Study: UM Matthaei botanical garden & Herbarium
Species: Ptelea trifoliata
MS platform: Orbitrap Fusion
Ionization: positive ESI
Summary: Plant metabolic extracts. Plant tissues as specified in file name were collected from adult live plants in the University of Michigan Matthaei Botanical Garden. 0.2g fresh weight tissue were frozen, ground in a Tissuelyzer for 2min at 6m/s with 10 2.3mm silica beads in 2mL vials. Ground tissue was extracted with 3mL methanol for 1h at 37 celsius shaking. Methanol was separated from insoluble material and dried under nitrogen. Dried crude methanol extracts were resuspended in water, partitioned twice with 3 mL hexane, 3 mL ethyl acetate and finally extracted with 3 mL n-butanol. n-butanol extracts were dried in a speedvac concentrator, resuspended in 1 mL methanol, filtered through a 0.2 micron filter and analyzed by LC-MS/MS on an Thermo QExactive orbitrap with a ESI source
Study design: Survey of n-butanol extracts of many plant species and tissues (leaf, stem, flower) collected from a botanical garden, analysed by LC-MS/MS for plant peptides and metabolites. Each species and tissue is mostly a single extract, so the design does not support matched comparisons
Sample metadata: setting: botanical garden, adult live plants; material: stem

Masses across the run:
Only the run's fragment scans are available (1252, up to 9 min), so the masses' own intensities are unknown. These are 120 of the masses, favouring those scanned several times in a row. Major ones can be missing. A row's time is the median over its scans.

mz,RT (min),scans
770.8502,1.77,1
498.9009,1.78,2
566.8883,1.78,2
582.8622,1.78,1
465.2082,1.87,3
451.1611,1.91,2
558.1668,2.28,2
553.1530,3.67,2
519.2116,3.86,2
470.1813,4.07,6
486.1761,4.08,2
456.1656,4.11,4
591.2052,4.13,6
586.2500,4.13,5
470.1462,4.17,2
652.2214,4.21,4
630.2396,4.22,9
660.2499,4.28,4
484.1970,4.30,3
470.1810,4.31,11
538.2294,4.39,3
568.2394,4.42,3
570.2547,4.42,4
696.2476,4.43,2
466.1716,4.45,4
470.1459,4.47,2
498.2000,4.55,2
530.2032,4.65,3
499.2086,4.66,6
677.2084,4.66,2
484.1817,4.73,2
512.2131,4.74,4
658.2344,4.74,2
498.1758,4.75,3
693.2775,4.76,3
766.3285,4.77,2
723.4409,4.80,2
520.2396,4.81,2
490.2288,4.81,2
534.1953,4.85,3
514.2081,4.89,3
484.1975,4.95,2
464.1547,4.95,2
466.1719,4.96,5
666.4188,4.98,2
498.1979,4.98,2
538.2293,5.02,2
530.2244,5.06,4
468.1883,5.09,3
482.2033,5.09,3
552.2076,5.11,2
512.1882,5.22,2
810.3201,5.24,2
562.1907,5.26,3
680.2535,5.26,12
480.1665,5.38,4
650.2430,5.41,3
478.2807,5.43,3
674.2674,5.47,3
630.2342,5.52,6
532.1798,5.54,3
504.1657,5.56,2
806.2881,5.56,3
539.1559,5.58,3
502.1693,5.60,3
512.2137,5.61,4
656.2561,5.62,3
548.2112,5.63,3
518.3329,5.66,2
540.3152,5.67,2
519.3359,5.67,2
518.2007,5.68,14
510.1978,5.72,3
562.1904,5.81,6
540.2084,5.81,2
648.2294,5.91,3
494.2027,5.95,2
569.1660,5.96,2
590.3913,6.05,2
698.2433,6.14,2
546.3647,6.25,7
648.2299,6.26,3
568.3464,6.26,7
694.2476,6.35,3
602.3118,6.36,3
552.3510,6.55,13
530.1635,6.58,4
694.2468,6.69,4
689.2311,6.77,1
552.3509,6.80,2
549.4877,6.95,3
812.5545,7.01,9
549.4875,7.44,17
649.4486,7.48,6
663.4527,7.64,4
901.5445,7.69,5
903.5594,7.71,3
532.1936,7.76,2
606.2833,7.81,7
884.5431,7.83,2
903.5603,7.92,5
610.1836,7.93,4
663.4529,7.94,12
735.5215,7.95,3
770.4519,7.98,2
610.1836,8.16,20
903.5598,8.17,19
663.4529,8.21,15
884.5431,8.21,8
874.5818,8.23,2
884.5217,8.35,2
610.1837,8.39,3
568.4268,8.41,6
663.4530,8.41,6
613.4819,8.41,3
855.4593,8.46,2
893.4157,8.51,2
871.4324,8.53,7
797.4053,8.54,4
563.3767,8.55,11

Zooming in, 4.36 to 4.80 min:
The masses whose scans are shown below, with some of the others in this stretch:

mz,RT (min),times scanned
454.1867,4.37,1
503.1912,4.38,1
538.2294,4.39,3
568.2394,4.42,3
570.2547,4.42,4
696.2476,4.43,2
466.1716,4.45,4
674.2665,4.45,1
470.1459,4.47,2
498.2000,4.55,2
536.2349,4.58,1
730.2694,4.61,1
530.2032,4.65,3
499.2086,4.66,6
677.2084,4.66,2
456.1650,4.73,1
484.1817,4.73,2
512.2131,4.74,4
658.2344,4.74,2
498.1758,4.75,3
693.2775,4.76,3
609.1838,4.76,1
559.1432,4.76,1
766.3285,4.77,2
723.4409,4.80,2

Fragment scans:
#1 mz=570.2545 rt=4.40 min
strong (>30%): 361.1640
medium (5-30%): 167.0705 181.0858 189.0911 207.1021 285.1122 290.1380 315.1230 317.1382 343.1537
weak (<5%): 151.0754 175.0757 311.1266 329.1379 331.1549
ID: Tentatively COc1cc(C2Oc3c(OC)cc(CCCO)cc3C2COC2OC(CO)C(O)C(O)C2O)cc(OC)c1O or a related isomer (C27H36O12, [M+NH4]+). (p = 0.52). Class: 2-arylbenzofuran flavonoids.
Fragment ions: 167.0705 C9H11O3+; 181.0858 C10H13O3+; 189.0911 C12H13O2+; 207.1021 C12H15O3+; 285.1122 C17H17O4+; 290.1380 C16H20NO4+; 311.1266 C19H19O4+; 315.1230 C18H19O5+; 317.1382 C18H21O5+; 331.1549 C19H23O5+; 343.1537 C20H23O5+; 361.1640 C20H25O6+

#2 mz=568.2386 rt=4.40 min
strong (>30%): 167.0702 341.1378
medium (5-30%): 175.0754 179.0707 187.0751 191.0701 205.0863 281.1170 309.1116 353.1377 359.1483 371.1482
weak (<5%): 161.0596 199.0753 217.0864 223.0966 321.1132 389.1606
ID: Tentatively Scorzonoside, COc1cc(C2Oc3c(OC)cc(C=CCO)cc3C2CO)cc(OC)c1OC1OC(CO)C(O)C(O)C1O or a related isomer (C27H34O12, [M+NH4]+). (p = 0.52). Class: 2-arylbenzofuran flavonoids.
Fragment ions: 161.0596 C10H9O2+; 167.0702 C9H11O3+; 175.0754 C11H11O2+; 179.0707 C10H11O3+; 187.0751 C12H11O2+; 191.0701 C11H11O3+; 199.0753 C13H11O2+; 205.0863 C12H13O3+; 217.0864 C13H13O3+; 281.1170 C18H17O3+; 309.1116 C19H17O4+; 341.1378 C20H21O5+; 359.1483 C20H23O6+; 371.1482 C21H23O6+; 389.1606 C21H25O7+
Ranked candidates for C27H34O12 [M+NH4]+: Scorzonoside, COc1cc(C2Oc3c(OC)cc(C=CCO)cc3C2CO)cc(OC)c1OC1OC(CO)C(O)C(O)C1O 0.13; COc1cc(C2Oc3c(OC)cc(C=CCO)cc3C2COC2OC(CO)C(O)C(O)C2O)cc(OC)c1O 0.04; none of these 0.83

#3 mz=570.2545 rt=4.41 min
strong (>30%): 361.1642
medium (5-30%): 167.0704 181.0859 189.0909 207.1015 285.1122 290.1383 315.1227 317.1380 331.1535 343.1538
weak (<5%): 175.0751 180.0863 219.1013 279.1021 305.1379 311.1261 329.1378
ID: Tentatively COc1cc(C2Oc3c(OC)cc(CCCO)cc3C2COC2OC(CO)C(O)C(O)C2O)cc(OC)c1O or a related isomer (C27H36O12, [M+NH4]+). (p = 0.52). Class: 2-arylbenzofuran flavonoids.
Fragment ions: 167.0704 C9H11O3+; 181.0859 C10H13O3+; 189.0909 C12H13O2+; 207.1015 C12H15O3+; 285.1122 C17H17O4+; 290.1383 C16H20NO4+; 315.1227 C18H19O5+; 317.1380 C18H21O5+; 331.1535 C19H23O5+; 343.1538 C20H23O5+; 361.1642 C20H25O6+

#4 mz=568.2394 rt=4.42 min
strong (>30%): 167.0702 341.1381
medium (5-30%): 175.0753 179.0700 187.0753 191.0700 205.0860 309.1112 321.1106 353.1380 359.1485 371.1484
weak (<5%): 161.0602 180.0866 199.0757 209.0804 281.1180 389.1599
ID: Tentatively Scorzonoside, COc1cc(C2Oc3c(OC)cc(C=CCO)cc3C2CO)cc(OC)c1OC1OC(CO)C(O)C(O)C1O or a related isomer (C27H34O12, [M+NH4]+). (p = 0.52). Class: 2-arylbenzofuran flavonoids.
Fragment ions: 167.0702 C9H11O3+; 175.0753 C11H11O2+; 179.0700 C10H11O3+; 187.0753 C12H11O2+; 191.0700 C11H11O3+; 205.0860 C12H13O3+; 281.1180 C18H17O3+; 309.1112 C19H17O4+; 341.1381 C20H21O5+; 359.1485 C20H23O6+; 371.1484 C21H23O6+
Ranked candidates for C27H34O12 [M+NH4]+: Scorzonoside, COc1cc(C2Oc3c(OC)cc(C=CCO)cc3C2CO)cc(OC)c1OC1OC(CO)C(O)C(O)C1O 0.13; COc1cc(C2Oc3c(OC)cc(C=CCO)cc3C2COC2OC(CO)C(O)C(O)C2O)cc(OC)c1O 0.04; none of these 0.83

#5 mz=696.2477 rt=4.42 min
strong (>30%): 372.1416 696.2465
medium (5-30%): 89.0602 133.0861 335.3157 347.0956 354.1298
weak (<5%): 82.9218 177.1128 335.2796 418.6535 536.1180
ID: Ion formula probably C32H42NO16+. A better scan would help confirm this. (p = 0.64).
Fragment ions: 89.0602 C4H9O2+; 133.0861 C6H13O3+; 347.0956 C24H13NO2+•; 354.1298 C27H16N+; 372.1416 C17H24O9+•; 696.2465 precursor

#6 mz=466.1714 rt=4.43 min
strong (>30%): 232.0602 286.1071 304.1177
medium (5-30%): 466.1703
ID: C22H28NO10+; most likely C22H27NO10 as [M+H]+. No structure assigned. (p = 0.96). Class: Quinolines and derivatives.
Fragment ions: 232.0602 C12H10NO4+; 286.1071 C16H16NO4+; 304.1177 C16H18NO5+; 466.1703 precursor
Ranked candidates for C22H27NO10 [M+H]+: C=C(C)C(Cc1c(O)nc2c3c(ccc2c1OC)OCO3)OC1OC(CO)C(O)C(O)C1O (in silico) 0.13; none of these 0.87

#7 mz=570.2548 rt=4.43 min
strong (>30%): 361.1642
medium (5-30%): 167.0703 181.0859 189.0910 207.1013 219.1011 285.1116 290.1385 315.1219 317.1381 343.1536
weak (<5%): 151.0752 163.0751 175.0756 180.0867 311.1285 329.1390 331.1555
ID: Tentatively COc1cc(C2Oc3c(OC)cc(CCCO)cc3C2COC2OC(CO)C(O)C(O)C2O)cc(OC)c1O or a related isomer (C27H36O12, [M+NH4]+). (p = 0.52). Class: 2-arylbenzofuran flavonoids.
Fragment ions: 167.0703 C9H11O3+; 181.0859 C10H13O3+; 189.0910 C12H13O2+; 207.1013 C12H15O3+; 219.1011 C13H15O3+; 285.1116 C17H17O4+; 290.1385 C16H20NO4+; 311.1285 C19H19O4+; 315.1219 C18H19O5+; 317.1381 C18H21O5+; 331.1555 C19H23O5+; 343.1536 C20H23O5+; 361.1642 C20H25O6+

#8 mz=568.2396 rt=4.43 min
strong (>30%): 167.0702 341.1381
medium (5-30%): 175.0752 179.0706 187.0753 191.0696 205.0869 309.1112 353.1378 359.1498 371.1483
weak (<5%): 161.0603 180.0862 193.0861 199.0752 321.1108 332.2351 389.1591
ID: Tentatively Scorzonoside, COc1cc(C2Oc3c(OC)cc(C=CCO)cc3C2CO)cc(OC)c1OC1OC(CO)C(O)C(O)C1O or a related isomer (C27H34O12, [M+NH4]+). (p = 0.52). Class: 2-arylbenzofuran flavonoids.
Fragment ions: 167.0702 C9H11O3+; 175.0752 C11H11O2+; 179.0706 C10H11O3+; 187.0753 C12H11O2+; 191.0696 C11H11O3+; 205.0869 C12H13O3+; 309.1112 C19H17O4+; 341.1381 C20H21O5+; 359.1498 C20H23O6+; 371.1483 C21H23O6+
Ranked candidates for C27H34O12 [M+NH4]+: Scorzonoside, COc1cc(C2Oc3c(OC)cc(C=CCO)cc3C2CO)cc(OC)c1OC1OC(CO)C(O)C(O)C1O 0.13; COc1cc(C2Oc3c(OC)cc(C=CCO)cc3C2COC2OC(CO)C(O)C(O)C2O)cc(OC)c1O 0.04; none of these 0.83

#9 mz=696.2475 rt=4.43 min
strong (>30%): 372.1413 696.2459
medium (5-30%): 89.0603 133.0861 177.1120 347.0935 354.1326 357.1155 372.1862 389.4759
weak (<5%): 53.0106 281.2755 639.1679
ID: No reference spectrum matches. Ranked ion formulas (unconfirmed): C30H43NNaO16+, score 0.36; C32H42NO16+, score 0.08. Mass differences fit C12H20O10 to 372.1413. Low-mass fragments fit 133.0861 C6H13O3+, 89.0603 C4H9O2+. Commonly read as 133.0861 (polyethylene glycol unit), 89.0603 (polyethylene glycol unit), though other structures fit.

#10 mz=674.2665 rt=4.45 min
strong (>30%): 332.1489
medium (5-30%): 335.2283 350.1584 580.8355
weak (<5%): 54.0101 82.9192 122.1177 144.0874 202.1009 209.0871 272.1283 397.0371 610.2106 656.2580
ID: Ion formula probably C30H44NO16+. (p = 0.79).
Fragment ions: 272.1283 C16H18NO3+; 332.1489 C18H22NO5+; 350.1584 C18H24NO6+; 610.2106 C28H36NO14+; 656.2580 C30H42NO15+ loss of H2O

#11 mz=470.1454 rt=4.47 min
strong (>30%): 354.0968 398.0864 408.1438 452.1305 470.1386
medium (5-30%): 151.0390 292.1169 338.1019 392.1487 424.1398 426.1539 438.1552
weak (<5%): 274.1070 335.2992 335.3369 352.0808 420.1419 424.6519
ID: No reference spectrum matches. Ranked ion formulas (unconfirmed): C24H24NO9+, score 0.80. If C24H24NO9+: fragment formulas: 426.1539 C23H24NO7+, 424.1398 C23H22NO7+, 408.1438 C23H22NO6+, 398.0864 C20H16NO8+, 392.1487 C23H22NO5+, 354.0968 C19H16NO6+, 352.0808 C19H14NO6+, 338.1019 C19H16NO5+, 292.1169 C15H18NO5+, 274.1070 C15H16NO4+, 151.0390 C8H7O3+. Mass differences fit CH2O2 to 424.1398, C5H8O4 to 338.1019.

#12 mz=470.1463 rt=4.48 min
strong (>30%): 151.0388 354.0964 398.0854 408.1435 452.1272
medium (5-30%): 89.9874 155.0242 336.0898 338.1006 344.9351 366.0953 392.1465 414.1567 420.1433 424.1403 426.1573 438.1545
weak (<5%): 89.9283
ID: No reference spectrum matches. Ranked ion formulas (unconfirmed): C24H24NO9+, score 0.37. Mass differences fit CO2 to 426.1573, CH2O2 to 424.1403.

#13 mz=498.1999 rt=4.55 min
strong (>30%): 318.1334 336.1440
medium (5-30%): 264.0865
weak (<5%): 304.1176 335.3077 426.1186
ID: C23H32NO11+; most likely C23H31NO11 as [M+H]+. No structure assigned. (p = 0.97).
Fragment ions: 264.0865 C13H14NO5+; 318.1334 C17H20NO5+; 336.1440 C17H22NO6+

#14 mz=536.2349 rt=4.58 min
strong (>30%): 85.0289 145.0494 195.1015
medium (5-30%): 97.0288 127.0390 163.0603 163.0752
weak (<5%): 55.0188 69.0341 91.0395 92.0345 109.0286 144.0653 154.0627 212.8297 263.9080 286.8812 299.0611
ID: Tentatively C=CCc1cc(OC)c(OC2OC(COC3OC(CO)C(O)C(O)C3O)C(O)C(O)C2O)c(OC)c1 or a related isomer (C23H34O13, [M+NH4]+). (p = 0.52).
Fragment ions: 85.0289 C4H5O2+; 97.0288 C5H5O2+; 127.0390 C6H7O3+; 145.0494 C6H9O4+; 163.0603 C6H11O5+; 163.0752 C10H11O2+; 195.1015 C11H15O3+; 299.0611 C9H15O11+
Ranked candidates for C23H34O13 [M+NH4]+: C=CCc1cc(OC)c(OC2OC(COC3OC(CO)C(O)C(O)C3O)C(O)C(O)C2O)c(OC)c1 0.23; none of these 0.77

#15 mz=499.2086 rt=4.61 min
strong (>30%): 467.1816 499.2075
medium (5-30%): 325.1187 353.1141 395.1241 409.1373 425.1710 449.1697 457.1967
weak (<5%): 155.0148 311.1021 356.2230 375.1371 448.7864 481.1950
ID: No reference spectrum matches. Formula: undetermined. Mass differences fit CH4O to 467.1816, C2H2O to 457.1967.

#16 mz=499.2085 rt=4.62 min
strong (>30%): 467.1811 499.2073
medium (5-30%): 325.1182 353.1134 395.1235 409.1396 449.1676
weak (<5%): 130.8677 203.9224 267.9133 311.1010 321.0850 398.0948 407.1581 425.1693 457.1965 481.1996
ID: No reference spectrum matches. Ranked ion formulas (unconfirmed): C26H31N2O8+, score 0.44. Mass differences fit CH4O to 467.1811.

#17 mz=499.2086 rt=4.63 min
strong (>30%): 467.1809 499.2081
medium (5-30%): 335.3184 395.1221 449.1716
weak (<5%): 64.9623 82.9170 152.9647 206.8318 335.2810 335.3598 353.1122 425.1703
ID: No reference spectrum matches. Ranked ion formulas (unconfirmed): C26H31N2O8+, score 0.14.

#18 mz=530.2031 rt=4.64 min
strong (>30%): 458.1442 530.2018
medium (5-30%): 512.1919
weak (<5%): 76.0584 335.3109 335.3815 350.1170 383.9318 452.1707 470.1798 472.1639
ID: C27H32NO10+; most likely C27H31NO10 as [M+H]+. No structure assigned. A better scan would help confirm this. (p = 0.77).
Fragment ions: 452.1707 C25H26NO7+ loss of C2H6O3; 458.1442 C23H24NO9+ loss of C4H8O; 470.1798 C25H28NO8+ loss of C2H4O2; 512.1919 C27H30NO9+ loss of H2O; 530.2018 precursor

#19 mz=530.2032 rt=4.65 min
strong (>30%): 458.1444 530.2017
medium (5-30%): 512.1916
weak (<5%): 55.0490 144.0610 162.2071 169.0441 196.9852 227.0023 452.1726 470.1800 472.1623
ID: C27H32NO10+; most likely C27H31NO10 as [M+H]+. No structure assigned. A better scan would help confirm this. (p = 0.77).
Fragment ions: 452.1726 C25H26NO7+ loss of C2H6O3; 458.1444 C23H24NO9+ loss of C4H8O; 470.1800 C25H28NO8+ loss of C2H4O2; 472.1623 C24H26NO9+ loss of C3H6O; 512.1916 C27H30NO9+ loss of H2O; 530.2017 precursor

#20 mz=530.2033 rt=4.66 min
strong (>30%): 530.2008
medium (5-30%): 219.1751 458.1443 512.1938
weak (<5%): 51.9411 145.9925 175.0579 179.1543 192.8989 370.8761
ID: C27H32NO10+; most likely C27H31NO10 as [M+H]+. No structure assigned. A better scan would help confirm this. (p = 0.74).
Fragment ions: 219.1751 C15H23O+; 458.1443 C23H24NO9+ loss of C4H8O; 512.1938 C27H30NO9+ loss of H2O; 530.2008 precursor

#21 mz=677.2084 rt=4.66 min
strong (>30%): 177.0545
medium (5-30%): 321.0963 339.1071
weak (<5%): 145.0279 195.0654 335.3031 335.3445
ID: helonioside A, COc1cc(C=CC(=O)OCC2OC(CO)(OC3OC(CO)C(O)C(O)C3O)C(OC(=O)C=Cc3ccc(O)c(OC)c3)C2O)ccc1O or a close isomer (C32H38O17, [M+H-H2O]+). (p = 0.93). Class: Cinnamic acids and derivatives.
Fragment ions: 145.0279 C9H5O2+; 177.0545 C10H9O3+; 321.0963 C16H17O7+; 339.1071 C16H19O8+

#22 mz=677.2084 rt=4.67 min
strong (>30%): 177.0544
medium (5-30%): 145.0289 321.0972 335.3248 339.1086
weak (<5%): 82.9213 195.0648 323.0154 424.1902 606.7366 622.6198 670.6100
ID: helonioside A, COc1cc(C=CC(=O)OCC2OC(CO)(OC3OC(CO)C(O)C(O)C3O)C(OC(=O)C=Cc3ccc(O)c(OC)c3)C2O)ccc1O or a close isomer (C32H38O17, [M+H-H2O]+). (p = 0.92). Class: Cinnamic acids and derivatives.
Fragment ions: 145.0289 C9H5O2+; 177.0544 C10H9O3+; 321.0972 C16H17O7+; 339.1086 C16H19O8+

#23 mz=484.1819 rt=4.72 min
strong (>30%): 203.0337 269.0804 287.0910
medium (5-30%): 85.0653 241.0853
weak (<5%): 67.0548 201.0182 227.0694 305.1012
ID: Tentatively CC(C)(OC1OC(CO)C(O)C(O)C1O)C(O)COc1c2occc2cc2ccc(=O)oc12 or a related isomer (C22H26O11, [M+NH4]+). (p = 0.51). Class: Coumarins and derivatives.
Fragment ions: 85.0653 C5H9O+; 203.0337 C11H7O4+; 241.0853 C15H13O3+; 287.0910 C16H15O5+
Ranked candidates for C22H26O11 [M+NH4]+: CC(C)(OC1OC(CO)C(O)C(O)C1O)C(O)COc1c2occc2cc2ccc(=O)oc12 0.21; none of these 0.79

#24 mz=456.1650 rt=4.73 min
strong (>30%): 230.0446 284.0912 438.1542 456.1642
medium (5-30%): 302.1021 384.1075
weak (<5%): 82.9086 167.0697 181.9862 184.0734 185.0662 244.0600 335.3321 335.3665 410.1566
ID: Ion formula probably C24H26NO8+. This ion alone may not settle the call. (p = 0.52).
Fragment ions: 167.0697 C9H11O3+; 230.0446 C12H8NO4+; 244.0600 C13H10NO4+; 284.0912 C16H14NO4+; 302.1021 C16H16NO5+; 384.1075 C20H18NO7+ loss of C4H8O; 438.1542 C24H24NO7+ loss of H2O; 456.1642 precursor

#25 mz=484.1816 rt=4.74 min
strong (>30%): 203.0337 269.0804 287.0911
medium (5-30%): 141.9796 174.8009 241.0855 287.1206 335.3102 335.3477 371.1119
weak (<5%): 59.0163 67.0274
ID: Tentatively CC(C)(OC1OC(CO)C(O)C(O)C1O)C(O)COc1c2occc2cc2ccc(=O)oc12 or a related isomer (C22H26O11, [M+NH4]+). (p = 0.50). Class: Coumarins and derivatives.
Fragment ions: 203.0337 C11H7O4+; 241.0855 C15H13O3+; 287.0911 C16H15O5+; 371.1119 C20H19O7+
Ranked candidates for C22H26O11 [M+NH4]+: CC(C)(OC1OC(CO)C(O)C(O)C1O)C(O)COc1c2occc2cc2ccc(=O)oc12 0.21; none of these 0.79

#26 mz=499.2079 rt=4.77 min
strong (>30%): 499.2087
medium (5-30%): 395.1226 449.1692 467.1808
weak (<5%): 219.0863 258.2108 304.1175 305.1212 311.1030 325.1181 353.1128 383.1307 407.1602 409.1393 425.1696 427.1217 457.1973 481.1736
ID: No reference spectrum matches. Ranked ion formulas (unconfirmed): C26H31N2O8+, score 0.44. Mass differences fit CH4O to 467.1808, C2H2O to 457.1973.

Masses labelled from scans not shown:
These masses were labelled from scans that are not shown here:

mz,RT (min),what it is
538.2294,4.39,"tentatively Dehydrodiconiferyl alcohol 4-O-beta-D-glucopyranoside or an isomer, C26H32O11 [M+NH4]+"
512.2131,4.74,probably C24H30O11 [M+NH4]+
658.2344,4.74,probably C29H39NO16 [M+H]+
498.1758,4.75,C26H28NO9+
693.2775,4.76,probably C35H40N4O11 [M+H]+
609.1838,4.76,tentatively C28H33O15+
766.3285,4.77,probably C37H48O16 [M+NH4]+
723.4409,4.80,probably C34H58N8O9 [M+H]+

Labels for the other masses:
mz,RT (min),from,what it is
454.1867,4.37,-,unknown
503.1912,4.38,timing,probably [M+H-H2O]+ of the molecule that gives 538.2294 (C26H32O11)
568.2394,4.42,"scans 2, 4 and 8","tentatively Scorzonoside or an isomer, C27H34O12 [M+NH4]+"
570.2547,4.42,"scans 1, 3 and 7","tentatively COc1cc(C2Oc3c(OC)cc(CCCO)cc3C2COC2OC(CO)C(O)C(O)C2O)cc(OC)c1O or an isomer, C27H36O12 [M+NH4]+"
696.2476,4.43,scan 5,tentatively C32H42NO16+
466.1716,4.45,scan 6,probably C22H27NO10 [M+H]+
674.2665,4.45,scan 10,tentatively C30H44NO16+
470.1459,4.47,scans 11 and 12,unknown
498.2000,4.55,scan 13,probably C23H31NO11 [M+H]+
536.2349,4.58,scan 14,"tentatively C=CCc1cc(OC)c(OC2OC(COC3OC(CO)C(O)C(O)C3O)C(O)C(O)C2O)c(OC)c1 or an isomer, C23H34O13 [M+NH4]+"
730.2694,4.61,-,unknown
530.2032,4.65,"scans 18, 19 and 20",probably C27H31NO10 [M+H]+
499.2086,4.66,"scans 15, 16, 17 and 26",unknown
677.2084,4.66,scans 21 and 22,"helonioside A or an isomer, C32H38O17 [M+H-H2O]+"
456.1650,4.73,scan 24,tentatively C24H26NO8+
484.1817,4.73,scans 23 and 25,"tentatively CC(C)(OC1OC(CO)C(O)C(O)C1O)C(O)COc1c2occc2cc2ccc(=O)oc12 or an isomer, C22H26O11 [M+NH4]+"
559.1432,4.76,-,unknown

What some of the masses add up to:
- At 4.39 min, 2 masses probably come from one molecule, tentatively Dehydrodiconiferyl alcohol 4-O-beta-D-glucopyranoside or an isomer (C26H32O11): 538.2294 [M+NH4]+ and 503.1912 [M+H-H2O]+.